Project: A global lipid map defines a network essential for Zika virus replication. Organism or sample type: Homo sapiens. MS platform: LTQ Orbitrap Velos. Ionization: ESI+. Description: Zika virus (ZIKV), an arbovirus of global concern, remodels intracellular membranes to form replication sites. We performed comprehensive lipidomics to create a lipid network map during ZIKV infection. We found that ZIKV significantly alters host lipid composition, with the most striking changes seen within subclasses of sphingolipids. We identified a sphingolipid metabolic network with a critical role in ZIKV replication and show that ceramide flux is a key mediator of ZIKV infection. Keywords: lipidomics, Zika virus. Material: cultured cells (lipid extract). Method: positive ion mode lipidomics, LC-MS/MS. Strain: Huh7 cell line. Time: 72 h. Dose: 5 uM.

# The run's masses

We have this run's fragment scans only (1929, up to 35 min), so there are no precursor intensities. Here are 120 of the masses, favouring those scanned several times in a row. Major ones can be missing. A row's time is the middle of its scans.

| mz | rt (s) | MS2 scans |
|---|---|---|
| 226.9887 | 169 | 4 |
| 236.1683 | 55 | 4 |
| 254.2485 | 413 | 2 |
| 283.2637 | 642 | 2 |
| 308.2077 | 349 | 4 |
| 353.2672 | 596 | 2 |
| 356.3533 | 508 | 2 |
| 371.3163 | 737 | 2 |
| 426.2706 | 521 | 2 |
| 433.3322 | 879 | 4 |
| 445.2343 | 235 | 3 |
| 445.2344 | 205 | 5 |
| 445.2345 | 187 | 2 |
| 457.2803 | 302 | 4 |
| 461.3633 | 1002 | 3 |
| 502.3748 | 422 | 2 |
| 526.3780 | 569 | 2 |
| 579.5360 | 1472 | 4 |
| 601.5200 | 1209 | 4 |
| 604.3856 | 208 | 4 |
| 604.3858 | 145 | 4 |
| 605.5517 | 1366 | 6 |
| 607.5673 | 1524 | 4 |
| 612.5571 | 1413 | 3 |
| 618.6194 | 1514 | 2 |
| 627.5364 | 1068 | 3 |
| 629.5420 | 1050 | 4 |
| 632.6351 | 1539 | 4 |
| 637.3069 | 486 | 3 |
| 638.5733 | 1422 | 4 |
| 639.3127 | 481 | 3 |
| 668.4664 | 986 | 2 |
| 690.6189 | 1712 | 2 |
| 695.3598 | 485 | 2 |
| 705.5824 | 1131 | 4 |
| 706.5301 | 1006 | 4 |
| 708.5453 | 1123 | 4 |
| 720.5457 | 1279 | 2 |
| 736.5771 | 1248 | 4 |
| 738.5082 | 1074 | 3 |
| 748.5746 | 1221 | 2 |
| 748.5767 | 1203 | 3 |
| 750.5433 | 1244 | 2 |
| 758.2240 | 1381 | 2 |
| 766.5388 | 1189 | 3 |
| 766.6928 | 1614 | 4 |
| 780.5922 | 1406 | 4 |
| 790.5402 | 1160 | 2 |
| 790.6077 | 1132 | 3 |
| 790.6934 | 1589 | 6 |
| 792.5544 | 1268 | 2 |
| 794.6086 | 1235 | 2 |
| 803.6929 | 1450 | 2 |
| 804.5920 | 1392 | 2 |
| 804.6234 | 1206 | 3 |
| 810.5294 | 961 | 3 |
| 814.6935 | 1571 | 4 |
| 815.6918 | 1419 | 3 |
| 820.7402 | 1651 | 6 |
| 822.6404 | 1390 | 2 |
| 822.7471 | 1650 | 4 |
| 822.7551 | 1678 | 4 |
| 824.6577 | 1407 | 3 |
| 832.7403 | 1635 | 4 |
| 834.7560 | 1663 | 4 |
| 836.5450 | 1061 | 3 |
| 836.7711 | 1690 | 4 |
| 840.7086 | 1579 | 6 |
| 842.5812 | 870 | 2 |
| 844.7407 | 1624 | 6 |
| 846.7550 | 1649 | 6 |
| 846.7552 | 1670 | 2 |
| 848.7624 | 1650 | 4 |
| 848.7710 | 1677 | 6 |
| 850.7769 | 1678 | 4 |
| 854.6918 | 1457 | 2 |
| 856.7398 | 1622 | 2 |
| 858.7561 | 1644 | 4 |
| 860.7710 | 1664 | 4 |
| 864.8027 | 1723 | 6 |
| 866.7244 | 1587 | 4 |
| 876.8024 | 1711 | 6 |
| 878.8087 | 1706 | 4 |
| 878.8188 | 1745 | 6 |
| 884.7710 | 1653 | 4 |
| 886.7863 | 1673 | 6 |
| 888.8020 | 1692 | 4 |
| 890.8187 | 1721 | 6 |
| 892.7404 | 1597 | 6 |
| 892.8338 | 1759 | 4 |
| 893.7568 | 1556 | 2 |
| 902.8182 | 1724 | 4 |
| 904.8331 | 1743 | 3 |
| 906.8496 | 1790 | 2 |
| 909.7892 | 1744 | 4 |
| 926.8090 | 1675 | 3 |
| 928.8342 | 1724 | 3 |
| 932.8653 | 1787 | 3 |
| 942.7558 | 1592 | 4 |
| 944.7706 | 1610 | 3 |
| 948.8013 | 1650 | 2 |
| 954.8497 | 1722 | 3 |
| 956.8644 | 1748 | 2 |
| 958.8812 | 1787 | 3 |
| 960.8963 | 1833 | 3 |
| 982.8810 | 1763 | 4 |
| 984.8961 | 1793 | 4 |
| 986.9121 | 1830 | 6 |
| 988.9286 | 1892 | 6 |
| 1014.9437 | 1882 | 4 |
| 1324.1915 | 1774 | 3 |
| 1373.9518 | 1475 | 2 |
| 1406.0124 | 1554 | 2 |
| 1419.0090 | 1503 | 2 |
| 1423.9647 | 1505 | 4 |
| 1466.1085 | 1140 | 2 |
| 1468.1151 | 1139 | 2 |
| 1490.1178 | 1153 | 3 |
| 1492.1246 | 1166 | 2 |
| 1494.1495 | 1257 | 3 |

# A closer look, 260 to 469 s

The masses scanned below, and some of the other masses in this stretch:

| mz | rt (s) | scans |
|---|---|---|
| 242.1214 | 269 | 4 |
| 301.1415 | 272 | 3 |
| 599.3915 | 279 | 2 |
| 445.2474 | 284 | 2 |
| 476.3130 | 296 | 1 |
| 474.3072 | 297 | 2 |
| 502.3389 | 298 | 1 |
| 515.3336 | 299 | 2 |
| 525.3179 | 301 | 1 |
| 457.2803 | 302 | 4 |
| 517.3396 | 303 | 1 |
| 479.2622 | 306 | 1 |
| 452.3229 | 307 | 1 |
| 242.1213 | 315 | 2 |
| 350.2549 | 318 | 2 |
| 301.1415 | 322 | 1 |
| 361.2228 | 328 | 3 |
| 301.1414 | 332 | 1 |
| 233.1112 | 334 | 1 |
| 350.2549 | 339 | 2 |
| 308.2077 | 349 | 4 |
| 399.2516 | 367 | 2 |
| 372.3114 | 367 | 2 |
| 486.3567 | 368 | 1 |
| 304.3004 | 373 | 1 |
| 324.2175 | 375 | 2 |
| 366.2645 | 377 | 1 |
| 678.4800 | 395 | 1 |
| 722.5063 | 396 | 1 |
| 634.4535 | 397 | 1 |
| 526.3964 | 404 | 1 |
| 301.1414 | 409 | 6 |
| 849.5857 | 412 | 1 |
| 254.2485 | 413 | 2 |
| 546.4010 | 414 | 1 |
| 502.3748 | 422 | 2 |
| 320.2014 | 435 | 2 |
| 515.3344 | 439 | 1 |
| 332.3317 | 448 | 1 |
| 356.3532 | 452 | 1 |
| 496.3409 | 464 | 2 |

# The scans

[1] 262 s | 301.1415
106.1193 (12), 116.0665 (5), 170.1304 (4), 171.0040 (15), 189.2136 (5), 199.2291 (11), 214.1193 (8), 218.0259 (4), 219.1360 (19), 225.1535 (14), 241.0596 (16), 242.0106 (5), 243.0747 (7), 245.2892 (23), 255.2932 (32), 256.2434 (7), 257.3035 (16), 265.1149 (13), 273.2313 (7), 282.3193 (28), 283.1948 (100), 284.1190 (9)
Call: Ion formula C16H22NaO4+; adduct and structure open. This ion alone may not settle the call. Much of the strong signal is not assigned to this ion.

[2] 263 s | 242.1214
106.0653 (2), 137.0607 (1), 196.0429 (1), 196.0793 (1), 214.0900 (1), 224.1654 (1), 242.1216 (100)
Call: Likely formula C12H19NO2S ([M+H]+, ion C12H20NO2S+). This scan alone may not settle the call.
Annotated peaks:
- 106.0653 = C7H8N+ (C5H12O2S lost)
- 137.0607 = C8H9O2+ (C4H11NS lost)
- 196.0793 = C10H14NOS+ (C2H6O lost)
- 214.0900 = C10H16NO2S+ (C2H4 lost)
- 242.1216 = C12H20NO2S+ precursor

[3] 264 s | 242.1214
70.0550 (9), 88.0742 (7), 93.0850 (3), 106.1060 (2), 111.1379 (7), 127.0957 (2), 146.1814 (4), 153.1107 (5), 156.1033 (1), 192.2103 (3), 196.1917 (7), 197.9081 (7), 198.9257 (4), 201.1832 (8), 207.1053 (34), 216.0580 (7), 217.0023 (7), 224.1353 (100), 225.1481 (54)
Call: Best ion formula, uncertain: C12H20NO2S+. This scan alone may not settle the call. Much of the strong signal is not assigned to this ion.

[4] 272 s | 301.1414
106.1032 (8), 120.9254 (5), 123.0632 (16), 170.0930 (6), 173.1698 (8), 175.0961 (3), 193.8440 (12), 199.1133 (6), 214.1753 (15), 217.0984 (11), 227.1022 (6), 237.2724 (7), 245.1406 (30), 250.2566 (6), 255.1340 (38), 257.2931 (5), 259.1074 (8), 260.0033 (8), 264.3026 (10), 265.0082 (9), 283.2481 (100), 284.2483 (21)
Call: Ion formula C16H22NaO4+; adduct and structure open. This ion alone may not settle the call.

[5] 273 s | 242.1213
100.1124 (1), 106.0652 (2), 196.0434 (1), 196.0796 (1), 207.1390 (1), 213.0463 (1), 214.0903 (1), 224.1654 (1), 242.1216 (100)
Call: Best ion formula, uncertain: C12H20NO2S+. This scan alone may not settle the call.
Annotated peaks:
- 100.1124 = C6H14N+ (C6H6O2S lost)
- 106.0652 = C7H8N+ (C5H12O2S lost)
- 196.0796 = C10H14NOS+ (C2H6O lost)
- 214.0903 = C10H16NO2S+ (C2H4 lost)
- 242.1216 = C12H20NO2S+ precursor

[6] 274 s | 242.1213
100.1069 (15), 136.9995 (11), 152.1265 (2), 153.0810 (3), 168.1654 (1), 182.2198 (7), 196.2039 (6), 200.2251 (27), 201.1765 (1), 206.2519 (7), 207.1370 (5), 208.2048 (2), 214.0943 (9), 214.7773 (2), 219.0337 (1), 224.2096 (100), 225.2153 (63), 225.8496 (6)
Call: Best ion formula, uncertain: C12H20NO2S+. This scan alone may not settle the call. Much of the strong signal is not assigned to this ion.

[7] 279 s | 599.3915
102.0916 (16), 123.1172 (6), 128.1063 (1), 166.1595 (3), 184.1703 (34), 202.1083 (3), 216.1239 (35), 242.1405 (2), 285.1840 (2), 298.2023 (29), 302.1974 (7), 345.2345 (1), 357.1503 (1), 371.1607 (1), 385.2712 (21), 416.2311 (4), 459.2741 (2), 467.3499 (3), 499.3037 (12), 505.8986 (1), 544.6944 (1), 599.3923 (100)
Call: Low-mass fragments fit 166.1595 C11H20N+, 123.1172 C9H15+, 102.0916 C5H12NO+.

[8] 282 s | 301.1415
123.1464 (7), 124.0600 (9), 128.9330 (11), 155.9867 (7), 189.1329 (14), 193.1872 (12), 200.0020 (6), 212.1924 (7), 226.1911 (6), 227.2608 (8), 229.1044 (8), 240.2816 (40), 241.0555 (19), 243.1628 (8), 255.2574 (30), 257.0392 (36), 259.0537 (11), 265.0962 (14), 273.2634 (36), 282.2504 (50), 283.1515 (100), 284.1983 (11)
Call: Best ion formula, uncertain: C16H22NaO4+. This scan alone may not settle the call. Much of the strong signal is not assigned to this ion.

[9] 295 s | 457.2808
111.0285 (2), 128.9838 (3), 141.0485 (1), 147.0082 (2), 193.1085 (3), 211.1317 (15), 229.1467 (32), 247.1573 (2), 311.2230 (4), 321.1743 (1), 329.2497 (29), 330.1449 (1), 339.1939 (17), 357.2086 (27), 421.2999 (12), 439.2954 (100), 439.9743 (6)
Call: Best ion formula, uncertain: C24H41O8+. This scan alone may not settle the call. Much of the strong signal is not assigned to this ion.

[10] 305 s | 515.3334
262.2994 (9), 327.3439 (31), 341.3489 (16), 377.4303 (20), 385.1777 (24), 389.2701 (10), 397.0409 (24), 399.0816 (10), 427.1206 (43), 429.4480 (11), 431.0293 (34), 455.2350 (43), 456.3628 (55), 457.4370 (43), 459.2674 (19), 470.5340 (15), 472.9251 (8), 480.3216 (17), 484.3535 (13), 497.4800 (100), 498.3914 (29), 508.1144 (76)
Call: Ion formula C26H47N2O8+; adduct and structure open. This ion alone may not settle the call. Much of the strong signal is not assigned to this ion.

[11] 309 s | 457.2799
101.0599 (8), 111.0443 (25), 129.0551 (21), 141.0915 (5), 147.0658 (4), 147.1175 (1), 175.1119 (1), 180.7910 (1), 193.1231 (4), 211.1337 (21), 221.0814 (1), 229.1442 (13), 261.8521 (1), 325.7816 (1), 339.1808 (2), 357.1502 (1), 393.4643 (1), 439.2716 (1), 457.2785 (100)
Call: Best ion formula, uncertain: C24H41O8+.
Annotated peaks:
- 101.0599 = C5H9O2+
- 111.0443 = C6H7O2+
- 129.0551 = C6H9O3+
- 141.0915 = C8H13O2+
- 147.0658 = C6H11O4+
- 147.1175 = C11H15+
- 175.1119 = C12H15O+
- 193.1231 = C12H17O2+
- 211.1337 = C12H19O3+
- 229.1442 = C12H21O4+
- 339.1808 = C18H27O6+ (C6H14O2 lost)
- 457.2785 = C24H41O8+ precursor

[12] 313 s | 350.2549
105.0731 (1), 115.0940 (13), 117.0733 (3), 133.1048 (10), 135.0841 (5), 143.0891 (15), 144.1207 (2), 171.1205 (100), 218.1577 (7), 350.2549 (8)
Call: Tentative formulas, best first: C18H40NOS2+ 0.16.

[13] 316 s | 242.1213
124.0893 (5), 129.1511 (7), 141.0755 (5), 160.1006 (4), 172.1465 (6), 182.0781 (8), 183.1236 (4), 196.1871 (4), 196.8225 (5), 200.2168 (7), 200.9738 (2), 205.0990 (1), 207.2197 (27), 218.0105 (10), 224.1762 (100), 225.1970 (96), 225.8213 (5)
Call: Best ion formula, uncertain: C12H20NO2S+. This scan alone may not settle the call. Much of the strong signal is not assigned to this ion.

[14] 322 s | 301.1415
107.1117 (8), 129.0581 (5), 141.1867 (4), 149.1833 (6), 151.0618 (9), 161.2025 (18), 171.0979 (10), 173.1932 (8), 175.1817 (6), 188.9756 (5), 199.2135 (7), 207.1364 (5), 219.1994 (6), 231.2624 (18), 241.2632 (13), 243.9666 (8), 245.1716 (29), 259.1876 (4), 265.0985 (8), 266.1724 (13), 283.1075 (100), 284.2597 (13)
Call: Ion formula C16H22NaO4+; adduct and structure open. This ion alone may not settle the call.

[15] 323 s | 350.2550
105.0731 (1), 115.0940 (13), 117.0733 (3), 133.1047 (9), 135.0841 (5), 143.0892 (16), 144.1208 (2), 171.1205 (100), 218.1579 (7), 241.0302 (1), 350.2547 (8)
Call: Tentative formulas, best first: C18H40NOS2+ 0.09.

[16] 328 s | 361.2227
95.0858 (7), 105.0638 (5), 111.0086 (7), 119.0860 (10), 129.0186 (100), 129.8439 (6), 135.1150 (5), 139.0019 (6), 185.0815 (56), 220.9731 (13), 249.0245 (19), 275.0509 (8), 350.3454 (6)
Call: Likely Tributyl citrate, CCCCOC(=O)CC(O)(CC(=O)OCCCC)C(=O)OCCCC (C18H32O7, [M+H]+). Class: Carboxylic acids and derivatives.
Chance of each structure for C18H32O7 [M+H]+:
- Tributyl citrate, CCCCOC(=O)CC(O)(CC(=O)OCCCC)C(=O)OCCCC: 0.87
- something else: 0.13
Annotated peaks:
- 95.0858 = C7H11+
- 111.0086 = C5H3O3+
- 119.0860 = C9H11+
- 129.0186 = C5H5O4+
- 185.0815 = C9H13O4+ (C9H20O3 lost)

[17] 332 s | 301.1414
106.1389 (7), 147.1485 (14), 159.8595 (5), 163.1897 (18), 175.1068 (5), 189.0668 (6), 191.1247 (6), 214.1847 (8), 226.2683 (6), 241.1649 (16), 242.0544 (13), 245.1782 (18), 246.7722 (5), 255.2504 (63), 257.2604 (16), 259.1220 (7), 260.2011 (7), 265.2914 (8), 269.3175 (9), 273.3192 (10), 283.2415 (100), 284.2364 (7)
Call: Ion formula C16H22NaO4+; adduct and structure open. This ion alone may not settle the call. Much of the strong signal is not assigned to this ion.

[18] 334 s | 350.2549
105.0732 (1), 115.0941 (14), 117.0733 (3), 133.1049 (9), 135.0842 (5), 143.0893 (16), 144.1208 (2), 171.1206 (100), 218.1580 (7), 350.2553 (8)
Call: Tentative formulas, best first: C18H40NOS2+ 0.15.

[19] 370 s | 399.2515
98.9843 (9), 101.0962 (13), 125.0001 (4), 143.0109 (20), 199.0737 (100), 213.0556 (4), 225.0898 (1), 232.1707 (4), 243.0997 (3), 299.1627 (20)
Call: Putatively Tri(butoxyethyl)phosphate (C18H39O7P, [M+H]+): CCCCOCCOP(=O)(OCCOCCCC)OCCOCCCC. Class: Organic acids and derivatives > Organic phosphoric acids and derivatives.
Annotated peaks:
- 98.9843 = H4O4P+
- 101.0962 = C6H13O+ (*CCOCCCC)
- 125.0001 = C2H6O4P+
- 143.0109 = C2H8O5P+
- 199.0737 = C6H16O5P+
- 225.0898 = C8H18O5P+ (C10H22O2 lost)
- 243.0997 = C8H20O6P+ (C10H20O lost)
- 299.1627 = C12H28O6P+ (*OP(=O)(OCCOCCCC)OCCOCCCC)

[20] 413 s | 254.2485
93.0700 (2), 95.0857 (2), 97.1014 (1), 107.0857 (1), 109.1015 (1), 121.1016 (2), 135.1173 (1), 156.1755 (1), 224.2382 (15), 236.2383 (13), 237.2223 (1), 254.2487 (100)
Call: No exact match. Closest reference: SPB 17:1;O2 ([M+H-H2O]+ 268.2635), shifted by -14.0157 (-CH2). Ion formula C16H32NO+. The formula is firmer than the structure.
Annotated peaks:
- 93.0700 = C7H9+
- 95.0857 = C7H11+ (C9H21NO lost)
- 97.1014 = C7H13+ (C9H19NO lost)
- 107.0857 = C8H11+
- 109.1015 = C8H13+ (C8H19NO lost)
- 121.1016 = C9H13+
- 135.1173 = C10H15+
- 224.2382 = C15H30N+ (CH2O lost)
- 236.2383 = C16H30N+ (H2O lost)
- 237.2223 = C16H29O+ (NH3 lost)
- 254.2487 = C16H32NO+ precursor

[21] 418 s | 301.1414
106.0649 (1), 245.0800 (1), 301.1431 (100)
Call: Ion formula C16H22NaO4+; adduct and structure open. Class: Benzene and substituted derivatives. This ion alone may not settle the call.
Annotated peaks:
- 245.0800 = C12H14NaO4+ (C4H8 lost)
- 301.1431 = C16H22NaO4+ precursor

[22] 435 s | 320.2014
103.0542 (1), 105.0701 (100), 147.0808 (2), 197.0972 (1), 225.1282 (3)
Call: Ion formula C22H26NO+; adduct and structure open.
Annotated peaks:
- 105.0701 = C8H9+

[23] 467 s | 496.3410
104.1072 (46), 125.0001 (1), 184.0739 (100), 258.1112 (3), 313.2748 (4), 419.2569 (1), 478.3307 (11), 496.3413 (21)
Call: lysophosphatidylcholine; LPC 16:0; C24H50NO7P; [M+H]+.
Annotated peaks:
- 104.1072 = C5H14NO+
- 184.0739 = C5H15NO4P+
- 478.3307 = C24H49NO6P+ (H2O lost)
- 496.3413 = C24H51NO7P+ precursor

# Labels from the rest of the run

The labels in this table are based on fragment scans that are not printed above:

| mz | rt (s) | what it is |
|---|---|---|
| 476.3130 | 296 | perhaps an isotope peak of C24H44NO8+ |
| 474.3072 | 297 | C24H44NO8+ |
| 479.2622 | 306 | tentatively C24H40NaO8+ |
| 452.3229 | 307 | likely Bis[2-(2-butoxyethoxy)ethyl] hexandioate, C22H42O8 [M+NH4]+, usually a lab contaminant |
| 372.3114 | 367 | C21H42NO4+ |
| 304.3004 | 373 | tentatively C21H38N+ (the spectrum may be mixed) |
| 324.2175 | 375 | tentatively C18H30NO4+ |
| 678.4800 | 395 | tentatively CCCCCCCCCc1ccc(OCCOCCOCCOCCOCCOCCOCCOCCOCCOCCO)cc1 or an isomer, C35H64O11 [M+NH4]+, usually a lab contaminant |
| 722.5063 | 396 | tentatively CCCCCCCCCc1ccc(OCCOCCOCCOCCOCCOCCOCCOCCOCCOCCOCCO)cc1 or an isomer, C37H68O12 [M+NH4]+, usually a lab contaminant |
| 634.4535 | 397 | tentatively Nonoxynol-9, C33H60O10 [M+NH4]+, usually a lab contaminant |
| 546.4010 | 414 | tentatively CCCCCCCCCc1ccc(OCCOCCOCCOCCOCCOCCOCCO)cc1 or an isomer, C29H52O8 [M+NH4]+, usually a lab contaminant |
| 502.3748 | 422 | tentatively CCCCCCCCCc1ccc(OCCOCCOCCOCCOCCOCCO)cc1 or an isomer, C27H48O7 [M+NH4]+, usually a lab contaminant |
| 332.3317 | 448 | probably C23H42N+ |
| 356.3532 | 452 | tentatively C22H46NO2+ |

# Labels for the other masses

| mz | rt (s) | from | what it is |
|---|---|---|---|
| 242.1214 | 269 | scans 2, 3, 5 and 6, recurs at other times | probably C12H19NO2S [M+H]+ (perhaps background, or a peak's tail) |
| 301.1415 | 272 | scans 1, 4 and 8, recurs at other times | probably C16H22NaO4+ (the spectrum may be mixed) (perhaps background, or a peak's tail) |
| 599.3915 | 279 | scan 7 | no label |
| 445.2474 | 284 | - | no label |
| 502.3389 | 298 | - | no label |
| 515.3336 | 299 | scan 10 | probably C26H47N2O8+ (the spectrum may be mixed) |
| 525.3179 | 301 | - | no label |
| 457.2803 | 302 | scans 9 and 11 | tentatively C24H41O8+ (the spectrum may be mixed) |
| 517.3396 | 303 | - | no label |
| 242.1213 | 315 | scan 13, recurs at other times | tentatively C12H20NO2S+ (the spectrum may be mixed) (perhaps background, or a peak's tail) |
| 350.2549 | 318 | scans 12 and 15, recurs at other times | no label (perhaps background, or a peak's tail) |
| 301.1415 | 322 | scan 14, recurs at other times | probably C16H22NaO4+ (perhaps background, or a peak's tail) |
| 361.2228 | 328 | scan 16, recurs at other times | likely Tributyl citrate, C18H32O7 [M+H]+, usually a lab contaminant (perhaps background, or a peak's tail) |
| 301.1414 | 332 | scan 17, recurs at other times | probably C16H22NaO4+ (the spectrum may be mixed) (perhaps background, or a peak's tail) |
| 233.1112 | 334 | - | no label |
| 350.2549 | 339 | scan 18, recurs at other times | no label (perhaps background, or a peak's tail) |
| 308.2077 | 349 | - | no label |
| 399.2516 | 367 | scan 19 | putatively Tri(butoxyethyl)phosphate, C18H39O7P [M+H]+, usually a lab contaminant |
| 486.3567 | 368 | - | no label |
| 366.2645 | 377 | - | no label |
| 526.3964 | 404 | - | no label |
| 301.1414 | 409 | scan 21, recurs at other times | probably C16H22NaO4+ (perhaps background, or a peak's tail) |
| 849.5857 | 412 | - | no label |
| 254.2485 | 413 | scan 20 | C16H32NO+ |
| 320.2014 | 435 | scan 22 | C22H26NO+ |
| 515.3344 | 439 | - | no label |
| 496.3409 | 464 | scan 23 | LPC 16:0, C24H50NO7P [M+H]+ |